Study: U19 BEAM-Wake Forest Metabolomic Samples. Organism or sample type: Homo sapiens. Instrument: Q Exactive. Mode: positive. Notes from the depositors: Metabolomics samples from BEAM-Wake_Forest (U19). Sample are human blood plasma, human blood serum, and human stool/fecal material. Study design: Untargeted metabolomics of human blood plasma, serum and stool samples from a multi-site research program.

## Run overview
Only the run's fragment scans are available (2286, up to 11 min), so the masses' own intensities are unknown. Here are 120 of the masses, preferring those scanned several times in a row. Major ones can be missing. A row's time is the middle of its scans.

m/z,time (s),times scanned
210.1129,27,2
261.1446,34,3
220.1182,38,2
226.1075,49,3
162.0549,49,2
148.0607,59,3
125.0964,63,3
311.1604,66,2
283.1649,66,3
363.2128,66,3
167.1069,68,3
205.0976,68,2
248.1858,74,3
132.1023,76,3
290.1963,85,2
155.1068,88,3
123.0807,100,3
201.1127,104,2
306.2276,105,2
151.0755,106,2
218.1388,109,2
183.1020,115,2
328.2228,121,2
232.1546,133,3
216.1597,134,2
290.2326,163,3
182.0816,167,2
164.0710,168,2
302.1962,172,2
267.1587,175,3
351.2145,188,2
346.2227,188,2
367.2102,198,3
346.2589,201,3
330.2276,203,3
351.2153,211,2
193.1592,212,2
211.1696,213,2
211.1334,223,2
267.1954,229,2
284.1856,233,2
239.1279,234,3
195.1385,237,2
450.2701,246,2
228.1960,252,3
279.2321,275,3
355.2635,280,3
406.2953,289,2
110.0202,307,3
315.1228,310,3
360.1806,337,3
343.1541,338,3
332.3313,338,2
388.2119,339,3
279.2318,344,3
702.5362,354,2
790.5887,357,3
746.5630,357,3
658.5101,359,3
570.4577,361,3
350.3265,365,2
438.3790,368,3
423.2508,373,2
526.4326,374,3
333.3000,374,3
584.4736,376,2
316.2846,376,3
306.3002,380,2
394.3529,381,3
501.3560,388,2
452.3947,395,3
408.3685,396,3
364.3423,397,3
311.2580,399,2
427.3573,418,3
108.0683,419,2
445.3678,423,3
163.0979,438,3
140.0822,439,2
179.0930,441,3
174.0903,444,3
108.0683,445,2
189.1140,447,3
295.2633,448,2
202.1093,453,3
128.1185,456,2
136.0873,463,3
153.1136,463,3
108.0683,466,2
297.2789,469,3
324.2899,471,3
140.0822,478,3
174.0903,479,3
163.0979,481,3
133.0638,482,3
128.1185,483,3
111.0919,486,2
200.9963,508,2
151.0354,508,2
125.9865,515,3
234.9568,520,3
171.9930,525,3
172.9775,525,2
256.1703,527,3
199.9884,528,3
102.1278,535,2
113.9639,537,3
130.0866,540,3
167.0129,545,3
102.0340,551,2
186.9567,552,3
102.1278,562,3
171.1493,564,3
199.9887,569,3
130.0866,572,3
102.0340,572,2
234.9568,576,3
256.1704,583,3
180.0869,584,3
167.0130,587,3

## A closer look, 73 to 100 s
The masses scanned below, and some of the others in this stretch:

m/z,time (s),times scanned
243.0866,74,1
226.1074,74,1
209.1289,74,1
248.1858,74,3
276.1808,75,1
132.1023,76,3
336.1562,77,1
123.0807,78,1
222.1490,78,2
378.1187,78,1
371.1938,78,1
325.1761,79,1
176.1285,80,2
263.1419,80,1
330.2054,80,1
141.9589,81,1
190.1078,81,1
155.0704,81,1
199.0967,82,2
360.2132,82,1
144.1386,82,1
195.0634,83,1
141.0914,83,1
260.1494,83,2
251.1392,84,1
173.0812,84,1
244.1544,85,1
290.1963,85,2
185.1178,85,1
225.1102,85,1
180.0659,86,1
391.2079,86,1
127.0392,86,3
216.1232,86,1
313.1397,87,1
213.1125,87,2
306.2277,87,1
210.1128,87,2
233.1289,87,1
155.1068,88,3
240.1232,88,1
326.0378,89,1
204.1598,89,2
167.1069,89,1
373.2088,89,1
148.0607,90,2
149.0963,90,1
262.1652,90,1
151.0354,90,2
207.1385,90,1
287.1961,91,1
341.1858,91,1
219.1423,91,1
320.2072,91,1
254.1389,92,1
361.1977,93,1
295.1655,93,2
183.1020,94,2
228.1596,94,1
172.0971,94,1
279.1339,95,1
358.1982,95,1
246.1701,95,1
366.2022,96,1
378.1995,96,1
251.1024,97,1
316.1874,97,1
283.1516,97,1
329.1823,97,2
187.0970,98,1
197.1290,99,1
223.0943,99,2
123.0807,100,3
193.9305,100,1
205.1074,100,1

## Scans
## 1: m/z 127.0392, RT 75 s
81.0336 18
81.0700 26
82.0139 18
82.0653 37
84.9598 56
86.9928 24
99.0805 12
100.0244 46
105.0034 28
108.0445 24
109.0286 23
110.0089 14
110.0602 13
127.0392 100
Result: Tentative composition C6H7O3+. This scan alone may not settle the call. Some main peaks are unassigned, so the spectrum may be mixed.

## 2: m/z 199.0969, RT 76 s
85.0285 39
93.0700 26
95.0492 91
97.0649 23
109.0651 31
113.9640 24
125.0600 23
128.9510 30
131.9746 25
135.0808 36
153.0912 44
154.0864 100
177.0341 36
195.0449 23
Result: C10H15O4+; most likely C10H14O4 as [M+H]+. No structure assigned. Confidence 0.75.
Fragment ions: 85.0285 C4H5O2+ | 93.0700 C7H9+ | 95.0492 C6H7O+ | 97.0649 C6H9O+ | 109.0651 C7H9O+ (C3H6O3 lost) | 125.0600 C7H9O2+ (C3H6O2 lost) | 135.0808 C9H11O+ (CH2O2 + H2O lost) | 153.0912 C9H13O2+ (CH2O2 lost)

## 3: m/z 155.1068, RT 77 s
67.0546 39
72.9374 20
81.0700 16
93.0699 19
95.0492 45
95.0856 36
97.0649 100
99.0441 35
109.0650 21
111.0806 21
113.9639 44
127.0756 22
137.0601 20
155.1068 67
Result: C9H15O2+; most likely C9H14O2 as [M+H]+. No structure assigned. Confidence 0.88.
Fragment ions: 67.0546 C5H7+ (C4H8O2 lost) | 81.0700 C6H9+ (C3H6O2 lost) | 93.0699 C7H9+ (C2H6O2 lost) | 95.0492 C6H7O+ (C3H8O lost) | 95.0856 C7H11+ (C2H4O2 lost) | 97.0649 C6H9O+ (C3H6O lost) | 99.0441 C5H7O2+ (C4H8 lost) | 109.0650 C7H9O+ (C2H6O lost) | 111.0806 C7H11O+ (C2H4O lost) | 127.0756 C7H11O2+ (C2H4 lost) | 155.1068 C9H15O2+ precursor

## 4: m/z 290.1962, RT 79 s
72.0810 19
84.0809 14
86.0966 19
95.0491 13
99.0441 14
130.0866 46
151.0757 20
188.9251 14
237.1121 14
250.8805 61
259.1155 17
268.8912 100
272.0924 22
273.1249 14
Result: Tentative composition C14H28NO5+. This scan alone may not settle the call.

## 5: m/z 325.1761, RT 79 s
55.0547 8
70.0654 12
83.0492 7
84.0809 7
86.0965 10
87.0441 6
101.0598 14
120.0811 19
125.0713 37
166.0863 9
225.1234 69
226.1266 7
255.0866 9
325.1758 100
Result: C16H25N2O5+; most likely C16H24N2O5 as [M+H]+. No structure assigned. This scan alone may not settle the call. Confidence 0.71.
Fragment ions: 55.0547 C4H7+ | 70.0654 C4H8N+ | 83.0492 C5H7O+ | 84.0809 C5H10N+ | 86.0965 C5H12N+ | 87.0441 C4H7O2+ | 101.0598 C5H9O2+ | 120.0811 C8H10N+ | 125.0713 C6H9N2O+ | 166.0863 C9H12NO2+ | 225.1234 C11H17N2O3+ | 325.1758 C16H25N2O5+ precursor

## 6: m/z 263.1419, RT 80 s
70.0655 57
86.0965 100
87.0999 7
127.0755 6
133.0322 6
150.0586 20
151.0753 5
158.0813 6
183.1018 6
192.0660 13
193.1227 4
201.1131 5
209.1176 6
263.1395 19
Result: [M+H]+ of C11H22N2O3S; a weak lead is Leu-met, CSCCC(NC(=O)C(N)CC(C)C)C(=O)O or something close to it. Confidence 0.64. Likely class: Carboxylic acids and derivatives.
Fragment ions: 70.0655 C4H8N+ | 86.0965 C5H12N+ | 127.0755 C7H11O2+ | 133.0322 C5H9O2S+ | 150.0586 C5H12NO2S+ | 151.0753 C9H11O2+ | 158.0813 C7H12NO3+ | 183.1018 C10H15O3+

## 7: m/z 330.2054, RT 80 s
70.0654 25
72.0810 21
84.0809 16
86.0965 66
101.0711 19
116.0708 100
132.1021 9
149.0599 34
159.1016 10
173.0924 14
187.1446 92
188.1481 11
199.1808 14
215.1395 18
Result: By mass alone: 159.1016 C8H15O3+, 132.1021 C6H14NO2+, 116.0708 C5H10NO2+, 101.0711 C4H9N2O+, 86.0965 C5H12N+, 84.0809 C5H10N+, 72.0810 C4H10N+, 70.0654 C4H8N+. Often a marker: 86.0965 (leucine or isoleucine immonium), 84.0809 (lysine or pipecolate immonium), 70.0654 (proline immonium); isomers are possible.

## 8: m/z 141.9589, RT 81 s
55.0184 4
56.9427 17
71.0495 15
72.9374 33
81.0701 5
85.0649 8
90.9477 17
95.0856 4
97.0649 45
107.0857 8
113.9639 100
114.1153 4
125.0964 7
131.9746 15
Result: Likely iron adduct ion: FeC3H4NO2+. Confidence 0.97.

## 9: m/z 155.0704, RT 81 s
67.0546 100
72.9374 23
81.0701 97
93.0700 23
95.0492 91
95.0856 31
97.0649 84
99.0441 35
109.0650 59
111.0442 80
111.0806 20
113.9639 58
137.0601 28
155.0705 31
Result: Composition C8H11O3+; not identified further. Confidence 1.00.
Fragment ions: 67.0546 C5H7+ (C3H4O3 lost) | 81.0701 C6H9+ (C2H2O3 lost) | 93.0700 C7H9+ (CH2O3 lost) | 95.0492 C6H7O+ (C2H4O2 lost) | 97.0649 C6H9O+ (C2H2O2 lost) | 99.0441 C5H7O2+ (C3H4O lost) | 109.0650 C7H9O+ (CH2O2 lost) | 111.0442 C6H7O2+ (C2H4O lost) | 111.0806 C7H11O+ (CO2 lost) | 137.0601 C8H9O2+ (H2O lost) | 155.0705 C8H11O3+ precursor

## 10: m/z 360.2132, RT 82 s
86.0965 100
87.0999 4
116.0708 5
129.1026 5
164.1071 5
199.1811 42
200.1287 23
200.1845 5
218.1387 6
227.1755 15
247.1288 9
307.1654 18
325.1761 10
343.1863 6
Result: [M+H]+ of C16H29N3O6; a weak lead is Leu-Leu-Asp, CC(C)CC(N)C(=O)NC(CC(C)C)C(=O)NC(CC(=O)O)C(=O)O or something close to it. Confidence 0.51.
Ranked candidates for C16H29N3O6 [M+H]+: Leu-Leu-Asp, CC(C)CC(N)C(=O)NC(CC(C)C)C(=O)NC(CC(=O)O)C(=O)O, p=0.30 | Leu-Ile-Asp, CCC(C)C(NC(=O)C(N)CC(C)C)C(=O)NC(CC(=O)O)C(=O)O, p=0.07 | Ile-Leu-Asp, CCC(C)C(N)C(=O)NC(CC(C)C)C(=O)NC(CC(=O)O)C(=O)O, p=0.05 | Ile-Ile-Asp, CCC(C)C(N)C(=O)NC(C(=O)NC(CC(=O)O)C(=O)O)C(C)CC, p=0.05 | none of these, p=0.53
Fragment ions: 86.0965 C5H12N+ | 116.0708 C5H10NO2+ | 129.1026 C6H13N2O+ | 164.1071 C10H14NO+ | 199.1811 C11H23N2O+ | 200.1287 C10H18NO3+ | 218.1387 C10H20NO4+ | 227.1755 C12H23N2O2+ | 247.1288 C10H19N2O5+ | 307.1654 C16H23N2O4+ (2 H2O + NH3 lost) | 325.1761 C16H25N2O5+ (H2O + NH3 lost) | 343.1863 C16H27N2O6+ (NH3 lost)

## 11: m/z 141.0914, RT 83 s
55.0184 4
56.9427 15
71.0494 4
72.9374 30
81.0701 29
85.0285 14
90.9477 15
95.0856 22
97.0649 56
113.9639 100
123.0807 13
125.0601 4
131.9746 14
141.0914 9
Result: Composition C8H13O2+; not identified further. Some main peaks are unassigned, so the spectrum may be mixed.

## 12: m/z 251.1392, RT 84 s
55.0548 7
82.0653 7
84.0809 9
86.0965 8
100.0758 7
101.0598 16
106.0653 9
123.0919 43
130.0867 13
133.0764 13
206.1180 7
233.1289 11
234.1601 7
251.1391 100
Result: C13H19N2O3+; most likely C13H18N2O3 as [M+H]+. No structure assigned. Confidence 0.71.
Fragment ions: 55.0548 C4H7+ | 82.0653 C5H8N+ | 84.0809 C5H10N+ | 86.0965 C5H12N+ | 100.0758 C5H10NO+ | 101.0598 C5H9O2+ | 106.0653 C7H8N+ | 123.0919 C7H11N2+ | 130.0867 C6H12NO2+ | 133.0764 C8H9N2+ | 206.1180 C12H16NO2+ (CH3NO lost) | 233.1289 C13H17N2O2+ (H2O lost) | 251.1391 C13H19N2O3+ precursor

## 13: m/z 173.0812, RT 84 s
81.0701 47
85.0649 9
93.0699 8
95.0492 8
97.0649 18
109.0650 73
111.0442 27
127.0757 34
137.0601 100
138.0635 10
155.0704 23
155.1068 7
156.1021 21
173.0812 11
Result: Composition C8H13O4+; not identified further. Confidence 1.00.
Fragment ions: 81.0701 C6H9+ (C2H4O4 lost) | 85.0649 C5H9O+ (C3H4O3 lost) | 93.0699 C7H9+ (CH4O4 lost) | 95.0492 C6H7O+ (C2H6O3 lost) | 97.0649 C6H9O+ (C2H4O3 lost) | 109.0650 C7H9O+ (CH2O2 + H2O lost) | 111.0442 C6H7O2+ (C2H6O2 lost) | 127.0757 C7H11O2+ (CH2O2 lost) | 137.0601 C8H9O2+ (2 H2O lost) | 155.0704 C8H11O3+ (H2O lost) | 173.0812 C8H13O4+ precursor

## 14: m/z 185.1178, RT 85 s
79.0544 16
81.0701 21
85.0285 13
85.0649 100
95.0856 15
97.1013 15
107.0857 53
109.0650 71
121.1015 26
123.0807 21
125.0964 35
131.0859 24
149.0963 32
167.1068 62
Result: Composition C10H17O3+; not identified further. Confidence 0.99.
Fragment ions: 79.0544 C6H7+ | 81.0701 C6H9+ | 85.0285 C4H5O2+ | 85.0649 C5H9O+ | 95.0856 C7H11+ (C3H6O3 lost) | 97.1013 C7H13+ (C3H4O3 lost) | 107.0857 C8H11+ (C2H6O3 lost) | 109.0650 C7H9O+ (C3H8O2 lost) | 123.0807 C8H11O+ (C2H6O2 lost) | 125.0964 C8H13O+ (C2H4O2 lost) | 131.0859 C10H11+ (3 H2O lost) | 149.0963 C10H13O+ (2 H2O lost) | 167.1068 C10H15O2+ (H2O lost)

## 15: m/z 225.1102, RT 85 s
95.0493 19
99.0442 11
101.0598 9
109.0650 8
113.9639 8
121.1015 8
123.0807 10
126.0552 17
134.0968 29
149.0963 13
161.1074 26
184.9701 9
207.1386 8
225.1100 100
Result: By mass alone: 161.1074 C10H13N2+, 134.0968 C9H12N+, 101.0598 C5H9O2+, 99.0442 C5H7O2+.

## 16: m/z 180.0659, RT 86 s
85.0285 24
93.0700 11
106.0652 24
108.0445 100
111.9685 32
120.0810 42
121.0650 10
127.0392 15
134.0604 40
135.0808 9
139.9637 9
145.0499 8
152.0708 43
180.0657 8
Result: Composition C9H10NO3+; not identified further. Confidence 0.98.
Ranked candidates: 2-[2-formyl-5-(hydroxymethyl)pyrrol-1-yl]propanoic acid, CC(C(=O)O)n1c(C=O)ccc1CO as [M+H-H2O]+ (in silico), p=0.09 | CC1C(=O)OCc2ccc(C=O)n21 as [M+H]+, p=0.08 | none of these, p=0.83
Fragment ions: 85.0285 C4H5O2+ (C5H5NO lost) | 93.0700 C7H9+ (C2HNO3 lost) | 106.0652 C7H8N+ (C2H2O3 lost) | 108.0445 C6H6NO+ (C3H4O2 lost) | 121.0650 C8H9O+ (CHNO2 lost) | 127.0392 C6H7O3+ (C3H3N lost) | 134.0604 C8H8NO+ (CH2O2 lost) | 152.0708 C8H10NO2+ (CO lost) | 180.0657 C9H10NO3+ precursor

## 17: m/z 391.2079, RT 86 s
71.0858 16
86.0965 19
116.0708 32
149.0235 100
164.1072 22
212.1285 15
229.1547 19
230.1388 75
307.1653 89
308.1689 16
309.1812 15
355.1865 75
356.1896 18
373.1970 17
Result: C17H31N2O8+; most likely C17H30N2O8 as [M+H]+. No structure assigned. Confidence 0.90. Likely class: Carboxylic acids and derivatives. This scan alone may not settle the call.
Ranked candidates for C17H30N2O8 [M+H]+: CC(C)CC(NCC(=O)C(O)C(O)C(O)CO)C(=O)N1CCCC1C(=O)O (in silico), p=0.13 | none of these, p=0.87
Fragment ions: 71.0858 C5H11+ | 86.0965 C5H12N+ | 116.0708 C5H10NO2+ | 149.0235 C8H5O3+ | 164.1072 C10H14NO+ | 212.1285 C11H18NO3+ | 229.1547 C11H21N2O3+ | 230.1388 C11H20NO4+ | 307.1653 C16H23N2O4+ | 309.1812 C16H25N2O4+ | 355.1865 C17H27N2O6+ (2 H2O lost) | 373.1970 C17H29N2O7+ (H2O lost)

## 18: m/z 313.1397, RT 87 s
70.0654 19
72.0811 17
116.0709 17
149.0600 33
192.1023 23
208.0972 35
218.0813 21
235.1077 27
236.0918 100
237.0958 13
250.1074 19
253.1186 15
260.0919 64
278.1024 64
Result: C14H21N2O6+; most likely C14H20N2O6 as [M+H]+. No structure assigned. Confidence 0.82.
Fragment ions: 70.0654 C4H8N+ | 72.0811 C4H10N+ | 116.0709 C5H10NO2+ | 149.0600 C9H9O2+ | 192.1023 C11H14NO2+ | 208.0972 C11H14NO3+ | 218.0813 C12H12NO3+ | 235.1077 C12H15N2O3+ (C2H6O3 lost) | 236.0918 C12H14NO4+ (C2H7NO2 lost) | 250.1074 C13H16NO4+ (CH5NO2 lost) | 253.1186 C12H17N2O4+ (C2H4O2 lost) | 260.0919 C14H14NO4+ (2 H2O + NH3 lost) | 278.1024 C14H16NO5+ (H2O + NH3 lost)

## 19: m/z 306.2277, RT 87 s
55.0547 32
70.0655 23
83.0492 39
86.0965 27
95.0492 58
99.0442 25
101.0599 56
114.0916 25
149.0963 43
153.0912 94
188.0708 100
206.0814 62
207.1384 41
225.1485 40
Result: Tentative composition C15H32NO5+. This scan alone may not settle the call. Confidence 0.74.
Fragment ions: 55.0547 C4H7+ | 83.0492 C5H7O+ | 95.0492 C6H7O+ | 99.0442 C5H7O2+ | 101.0599 C5H9O2+ | 149.0963 C10H13O+ | 153.0912 C9H13O2+ | 207.1384 C13H19O2+ | 225.1485 C13H21O3+

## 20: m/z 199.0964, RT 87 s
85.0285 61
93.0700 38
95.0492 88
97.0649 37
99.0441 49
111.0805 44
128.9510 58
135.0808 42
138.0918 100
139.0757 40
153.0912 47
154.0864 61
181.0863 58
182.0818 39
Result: Losses from the precursor: H2O to 181.0863, CH2O2 to 153.0912, C2H4O2 to 139.0757, CH2O2 + H2O to 135.0808. By mass alone: 154.0864 C8H12NO2+, 139.0757 C8H11O2+, 138.0918 C8H12NO+, 135.0808 C9H11O+, 111.0805 C7H11O+, 99.0441 C5H7O2+, 97.0649 C6H9O+, 95.0492 C6H7O+, 93.0700 C7H9+, 85.0285 C4H5O2+.

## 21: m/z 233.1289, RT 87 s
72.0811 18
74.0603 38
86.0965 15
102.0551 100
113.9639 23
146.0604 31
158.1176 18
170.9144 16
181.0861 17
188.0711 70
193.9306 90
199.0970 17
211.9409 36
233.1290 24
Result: Likely 2-(dimethylamino)-3-(1H-indol-3-yl)propanoic acid, CN(C)C(Cc1c[nH]c2ccccc12)C(=O)O (C13H16N2O2, [M+H]+). Confidence 0.71.
Ranked candidates for C13H16N2O2 [M+H]+: 2-(dimethylamino)-3-(1H-indol-3-yl)propanoic acid, CN(C)C(Cc1c[nH]c2ccccc12)C(=O)O, p=0.71 | none of these, p=0.29
Fragment ions: 72.0811 C4H10N+ | 74.0603 C3H8NO+ | 86.0965 C5H12N+ | 102.0551 C4H8NO2+ from *C(C(=O)O)N(C)C | 146.0604 C9H8NO+ (C4H9NO lost) | 188.0711 C11H10NO2+ (C2H7N lost) | 233.1290 C13H17N2O2+ precursor

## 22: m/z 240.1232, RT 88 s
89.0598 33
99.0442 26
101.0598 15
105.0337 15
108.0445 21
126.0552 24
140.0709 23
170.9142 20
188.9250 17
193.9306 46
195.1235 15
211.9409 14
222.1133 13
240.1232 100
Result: Tentative composition C12H18NO4+. Confidence 0.63.
Fragment ions: 89.0598 C4H9O2+ | 99.0442 C5H7O2+ | 101.0598 C5H9O2+ | 105.0337 C7H5O+ | 108.0445 C6H6NO+ | 126.0552 C6H8NO2+ | 140.0709 C7H10NO2+ | 222.1133 C12H16NO3+ (H2O lost) | 240.1232 C12H18NO4+ precursor

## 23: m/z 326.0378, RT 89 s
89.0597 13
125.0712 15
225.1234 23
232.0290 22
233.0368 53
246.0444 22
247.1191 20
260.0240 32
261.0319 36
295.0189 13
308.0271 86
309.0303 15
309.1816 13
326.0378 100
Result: Likely Urothion, CSc1c(C(O)CO)sc2nc3nc(N)[nH]c(=O)c3nc12 (C11H11N5O3S2, [M+H]+). Confidence 0.70. Likely class: Pteridines and derivatives.
Ranked candidates for C11H11N5O3S2 [M+H]+: Urothion, CSc1c(C(O)CO)sc2nc3nc(N)[nH]c(=O)c3nc12, p=0.70 | none of these, p=0.30
Fragment ions: 125.0712 C6H9N2O+ | 232.0290 C9H6N5OS+ (C2H6O2S lost) | 233.0368 C9H7N5OS+• | 246.0444 C10H8N5OS+ (CH4O2S lost) | 260.0240 C10H6N5O2S+ | 261.0319 C10H7N5O2S+• | 295.0189 C10H9N5O2S2+• | 308.0271 C11H10N5O2S2+ (H2O lost) | 326.0378 C11H12N5O3S2+ precursor

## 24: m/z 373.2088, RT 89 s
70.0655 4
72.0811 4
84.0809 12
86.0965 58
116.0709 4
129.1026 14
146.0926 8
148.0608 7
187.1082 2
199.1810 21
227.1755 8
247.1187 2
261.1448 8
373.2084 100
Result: Ranked ion formulas (unconfirmed): C16H29N4O6+, score 0.78. Top candidate: [M+H]+ of C16H28N4O6. Under C16H29N4O6+: assigned product ions: 261.1448 C11H21N2O5+, 227.1755 C12H23N2O2+, 199.1810 C11H23N2O+, 148.0608 C5H10NO4+, 146.0926 C5H12N3O2+, 129.1026 C6H13N2O+, 116.0709 C5H10NO2+, 86.0965 C5H12N+, 84.0809 C5H10N+, 72.0811 C4H10N+, 70.0655 C4H8N+.

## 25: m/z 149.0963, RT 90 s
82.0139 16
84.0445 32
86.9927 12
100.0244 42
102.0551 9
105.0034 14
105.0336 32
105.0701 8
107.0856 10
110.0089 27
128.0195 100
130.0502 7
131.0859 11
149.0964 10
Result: Tentative composition C10H13O+. Some main peaks are unassigned, so the spectrum may be mixed.

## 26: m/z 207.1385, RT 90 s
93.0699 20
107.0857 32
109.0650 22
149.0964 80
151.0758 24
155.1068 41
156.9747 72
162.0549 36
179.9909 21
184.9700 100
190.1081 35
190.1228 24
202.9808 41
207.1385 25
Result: Tentative composition C13H19O2+. Confidence 0.68.
Ranked candidates for C13H18O2 [M+H]+: CC1=CCC2(O1)C(C)=CC(=O)CC2(C)C, p=0.10 | none of these, p=0.90
Fragment ions: 93.0699 C7H9+ | 107.0857 C8H11+ | 109.0650 C7H9O+ (C6H10O lost) | 149.0964 C10H13O+ (C3H6O lost) | 151.0758 C9H11O2+ (C4H8 lost) | 155.1068 C9H15O2+ (C4H4 lost) | 207.1385 C13H19O2+ precursor

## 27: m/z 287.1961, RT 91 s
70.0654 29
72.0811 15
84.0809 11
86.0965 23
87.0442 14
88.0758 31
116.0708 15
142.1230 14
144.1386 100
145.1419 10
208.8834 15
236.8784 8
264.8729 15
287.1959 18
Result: C14H27N2O4+; most likely C14H26N2O4 as [M+H]+. No structure assigned. Confidence 0.80. Likely class: Carboxylic acids and derivatives.
Fragment ions: 70.0654 C4H8N+ | 72.0811 C4H10N+ | 84.0809 C5H10N+ | 86.0965 C5H12N+ | 87.0442 C4H7O2+ | 88.0758 C4H10NO+ | 116.0708 C5H10NO2+ | 142.1230 C8H16NO+ | 144.1386 C8H18NO+ | 287.1959 C14H27N2O4+ precursor

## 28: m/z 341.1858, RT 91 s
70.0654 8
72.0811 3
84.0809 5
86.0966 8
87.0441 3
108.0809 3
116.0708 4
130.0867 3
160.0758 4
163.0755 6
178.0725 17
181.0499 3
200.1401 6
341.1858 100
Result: By mass alone: 130.0867 C6H12NO2+, 116.0708 C5H10NO2+, 108.0809 C7H10N+, 87.0441 C4H7O2+, 86.0966 C5H12N+, 84.0809 C5H10N+, 72.0811 C4H10N+, 70.0654 C4H8N+. Often a marker: 84.0809 (lysine or pipecolate immonium), 70.0654 (proline immonium); isomers are possible.

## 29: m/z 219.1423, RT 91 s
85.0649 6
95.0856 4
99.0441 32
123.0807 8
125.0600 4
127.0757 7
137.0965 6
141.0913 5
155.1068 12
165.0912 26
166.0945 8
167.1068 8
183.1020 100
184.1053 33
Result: C10H20NO4+; most likely C10H16O4 as [M+NH4]+. No structure assigned. The selected precursor is its M+1 isotope peak. Confidence 0.92.

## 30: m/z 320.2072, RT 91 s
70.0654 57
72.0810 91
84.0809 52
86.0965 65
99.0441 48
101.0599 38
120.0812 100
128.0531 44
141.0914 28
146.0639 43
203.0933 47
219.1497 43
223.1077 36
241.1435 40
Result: Tentative composition C15H30NO6+. Confidence 0.65.
Fragment ions: 70.0654 C4H8N+ | 72.0810 C4H10N+ | 84.0809 C5H10N+ | 86.0965 C5H12N+ | 99.0441 C5H7O2+ | 101.0599 C5H9O2+ | 120.0812 C8H10N+ | 141.0914 C8H13O2+ | 241.1435 C13H21O4+

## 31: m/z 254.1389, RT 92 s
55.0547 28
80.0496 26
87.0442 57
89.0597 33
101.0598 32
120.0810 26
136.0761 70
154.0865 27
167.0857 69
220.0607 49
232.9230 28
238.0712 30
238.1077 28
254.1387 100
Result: Tentative composition C13H20NO4+. Confidence 0.60.
Ranked candidates for C13H19NO4 [M+H]+: 9-Angeloylretronecine N-oxide, CC=C(C)C(=O)OCC1=CC[N+]2([O-])CCC(O)C12, p=0.31 | CC(C)=CC(=O)OCC1=CC[N+]2([O-])CCC(O)C12, p=0.08 | none of these, p=0.61
Fragment ions: 55.0547 C4H7+ | 80.0496 C5H6N+ | 87.0442 C4H7O2+ | 89.0597 C4H9O2+ | 101.0598 C5H9O2+ | 120.0810 C8H10N+ | 136.0761 C8H10NO+ | 154.0865 C8H12NO2+ | 238.1077 C12H16NO4+ (CH4 lost) | 254.1387 C13H20NO4+ precursor

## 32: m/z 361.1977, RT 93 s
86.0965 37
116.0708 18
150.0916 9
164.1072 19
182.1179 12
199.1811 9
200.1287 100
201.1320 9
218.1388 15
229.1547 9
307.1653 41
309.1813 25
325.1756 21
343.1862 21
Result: C16H29N2O7+; most likely C16H28N2O7 as [M+H]+. No structure assigned. Confidence 0.80.
Fragment ions: 86.0965 C5H12N+ | 116.0708 C5H10NO2+ | 150.0916 C9H12NO+ | 164.1072 C10H14NO+ | 182.1179 C10H16NO2+ | 199.1811 C11H23N2O+ | 200.1287 C10H18NO3+ | 218.1388 C10H20NO4+ | 229.1547 C11H21N2O3+ | 307.1653 C16H23N2O4+ (3 H2O lost) | 325.1756 C16H25N2O5+ (2 H2O lost) | 343.1862 C16H27N2O6+ (H2O lost)

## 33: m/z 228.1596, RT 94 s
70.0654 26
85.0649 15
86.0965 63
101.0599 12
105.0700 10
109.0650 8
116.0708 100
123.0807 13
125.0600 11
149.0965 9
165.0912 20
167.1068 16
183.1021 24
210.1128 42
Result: Composition C12H22NO3+; not identified further. Confidence 1.00.
Fragment ions: 70.0654 C4H8N+ | 85.0649 C5H9O+ | 86.0965 C5H12N+ | 101.0599 C5H9O2+ | 105.0700 C8H9+ | 109.0650 C7H9O+ | 116.0708 C5H10NO2+ | 123.0807 C8H11O+ | 125.0600 C7H9O2+ | 149.0965 C10H13O+ | 165.0912 C10H13O2+ | 167.1068 C10H15O2+ (C2H7NO lost) | 183.1021 C10H15O3+ (C2H7N lost)

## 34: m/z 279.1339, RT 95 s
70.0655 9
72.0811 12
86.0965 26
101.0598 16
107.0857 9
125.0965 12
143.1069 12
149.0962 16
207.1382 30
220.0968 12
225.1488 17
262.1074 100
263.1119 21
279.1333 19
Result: Tentative composition C14H19N2O4+. Confidence 0.86.
Fragment ions: 70.0655 C4H8N+ | 72.0811 C4H10N+ | 86.0965 C5H12N+ | 101.0598 C5H9O2+ | 107.0857 C8H11+ | 125.0965 C8H13O+ | 143.1069 C8H15O2+ | 149.0962 C10H13O+ | 207.1382 C13H19O2+ (CN2O2 lost) | 220.0968 C12H14NO3+ (C2H5NO lost) | 262.1074 C14H16NO4+ (NH3 lost) | 279.1333 C14H19N2O4+ precursor

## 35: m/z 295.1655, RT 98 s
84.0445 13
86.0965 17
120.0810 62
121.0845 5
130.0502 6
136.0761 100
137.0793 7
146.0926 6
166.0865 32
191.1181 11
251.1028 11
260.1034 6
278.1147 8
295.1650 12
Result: Formula C15H22N2O4, ion [M+H]+. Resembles H-Tyr-Leu-OH (CC(C)CC(NC(=O)C(N)Cc1ccc(O)cc1)C(=O)O) but not peak for peak; possibly an isomer. Compound class: Organic acids and derivatives > Carboxylic acids and derivatives.
Fragment ions: 84.0445 C4H6NO+ | 86.0965 C5H12N+ | 120.0810 C8H10N+ | 136.0761 C8H10NO+ | 166.0865 C9H12NO2+ | 295.1650 C15H23N2O4+ precursor

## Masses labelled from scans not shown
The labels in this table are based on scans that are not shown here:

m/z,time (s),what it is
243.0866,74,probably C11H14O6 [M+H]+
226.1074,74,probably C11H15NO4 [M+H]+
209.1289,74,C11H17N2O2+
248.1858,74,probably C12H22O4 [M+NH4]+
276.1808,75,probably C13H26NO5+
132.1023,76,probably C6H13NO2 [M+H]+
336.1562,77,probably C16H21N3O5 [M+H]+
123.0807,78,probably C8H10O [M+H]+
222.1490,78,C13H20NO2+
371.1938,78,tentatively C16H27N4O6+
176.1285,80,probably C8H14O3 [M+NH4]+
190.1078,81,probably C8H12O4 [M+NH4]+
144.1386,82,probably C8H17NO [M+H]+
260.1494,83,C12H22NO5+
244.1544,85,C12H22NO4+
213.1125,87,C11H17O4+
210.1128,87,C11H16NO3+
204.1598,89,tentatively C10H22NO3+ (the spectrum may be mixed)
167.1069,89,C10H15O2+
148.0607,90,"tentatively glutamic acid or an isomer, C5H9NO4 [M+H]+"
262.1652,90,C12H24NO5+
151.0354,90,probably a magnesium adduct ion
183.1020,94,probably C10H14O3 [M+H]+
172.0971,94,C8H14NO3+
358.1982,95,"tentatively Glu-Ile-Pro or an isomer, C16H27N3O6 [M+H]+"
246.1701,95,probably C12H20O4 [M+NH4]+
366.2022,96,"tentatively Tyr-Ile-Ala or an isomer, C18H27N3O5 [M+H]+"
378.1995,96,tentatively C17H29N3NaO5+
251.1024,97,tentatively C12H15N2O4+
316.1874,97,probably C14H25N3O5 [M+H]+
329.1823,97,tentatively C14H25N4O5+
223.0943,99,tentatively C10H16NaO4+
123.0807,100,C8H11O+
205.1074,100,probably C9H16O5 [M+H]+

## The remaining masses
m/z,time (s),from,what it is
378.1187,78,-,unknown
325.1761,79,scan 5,probably C16H24N2O5 [M+H]+
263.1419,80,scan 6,"tentatively Leu-met or an isomer, C11H22N2O3S [M+H]+"
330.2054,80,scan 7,unknown
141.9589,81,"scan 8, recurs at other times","probably an iron adduct ion (perhaps background, or a peak's tail)"
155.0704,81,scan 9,C8H11O3+
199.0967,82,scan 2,probably C10H14O4 [M+H]+
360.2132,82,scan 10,"tentatively Leu-Leu-Asp or an isomer, C16H29N3O6 [M+H]+"
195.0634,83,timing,probably [M+Na]+ of the molecule that gives 190.1078 (C8H12O4)
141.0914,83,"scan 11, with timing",probably [M+H-H2O]+ of the molecule that gives 176.1285 (C8H14O3)
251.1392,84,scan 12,probably C13H18N2O3 [M+H]+
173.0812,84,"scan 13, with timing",probably [M+H]+ of the molecule that gives 190.1078 (C8H12O4)
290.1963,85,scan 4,tentatively C14H28NO5+
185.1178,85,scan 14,C10H17O3+
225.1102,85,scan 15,unknown
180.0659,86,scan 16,C9H10NO3+
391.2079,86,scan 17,probably C17H30N2O8 [M+H]+
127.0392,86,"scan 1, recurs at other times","tentatively C6H7O3+ (the spectrum may be mixed) (perhaps background, or a peak's tail)"
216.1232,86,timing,probably [M+NH4]+ of the molecule that gives 199.0967 (C10H14O4)
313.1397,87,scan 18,probably C14H20N2O6 [M+H]+
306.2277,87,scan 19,tentatively C15H32NO5+
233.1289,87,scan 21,"likely 2-(dimethylamino)-3-(1H-indol-3-yl)propanoic acid, C13H16N2O2 [M+H]+"
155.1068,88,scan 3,probably C9H14O2 [M+H]+
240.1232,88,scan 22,tentatively C12H18NO4+
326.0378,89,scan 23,"likely Urothion, C11H11N5O3S2 [M+H]+"
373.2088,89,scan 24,unknown
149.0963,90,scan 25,tentatively C10H13O+ (the spectrum may be mixed)
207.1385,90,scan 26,tentatively C13H19O2+
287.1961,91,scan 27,probably C14H26N2O4 [M+H]+
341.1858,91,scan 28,unknown
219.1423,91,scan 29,perhaps an isotope peak of C10H20NO4+
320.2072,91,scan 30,tentatively C15H30NO6+
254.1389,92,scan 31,tentatively C13H20NO4+
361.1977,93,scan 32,probably C16H28N2O7 [M+H]+
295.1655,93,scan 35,"tentatively H-Tyr-Leu-OH or an isomer, C15H22N2O4 [M+H]+"
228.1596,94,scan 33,C12H22NO3+
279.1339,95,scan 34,tentatively C14H19N2O4+
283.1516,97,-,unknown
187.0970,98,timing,probably [M+H-H2O]+ of the molecule that gives 205.1074 (C9H16O5)
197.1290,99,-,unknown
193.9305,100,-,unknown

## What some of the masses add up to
- At 80 s, 2 masses probably come from one molecule, C8H14O3: 176.1285 [M+NH4]+ and 141.0914 [M+H-H2O]+.
- At 81 s, 3 masses probably come from one molecule, C8H12O4: 190.1078 [M+NH4]+, 173.0812 [M+H]+ and 195.0634 [M+Na]+.
- At 82 s, 2 masses probably come from one molecule, C10H14O4: 199.0967 [M+H]+ and 216.1232 [M+NH4]+.
- At 100 s, 2 masses probably come from one molecule, C9H16O5: 205.1074 [M+H]+ and 187.0970 [M+H-H2O]+.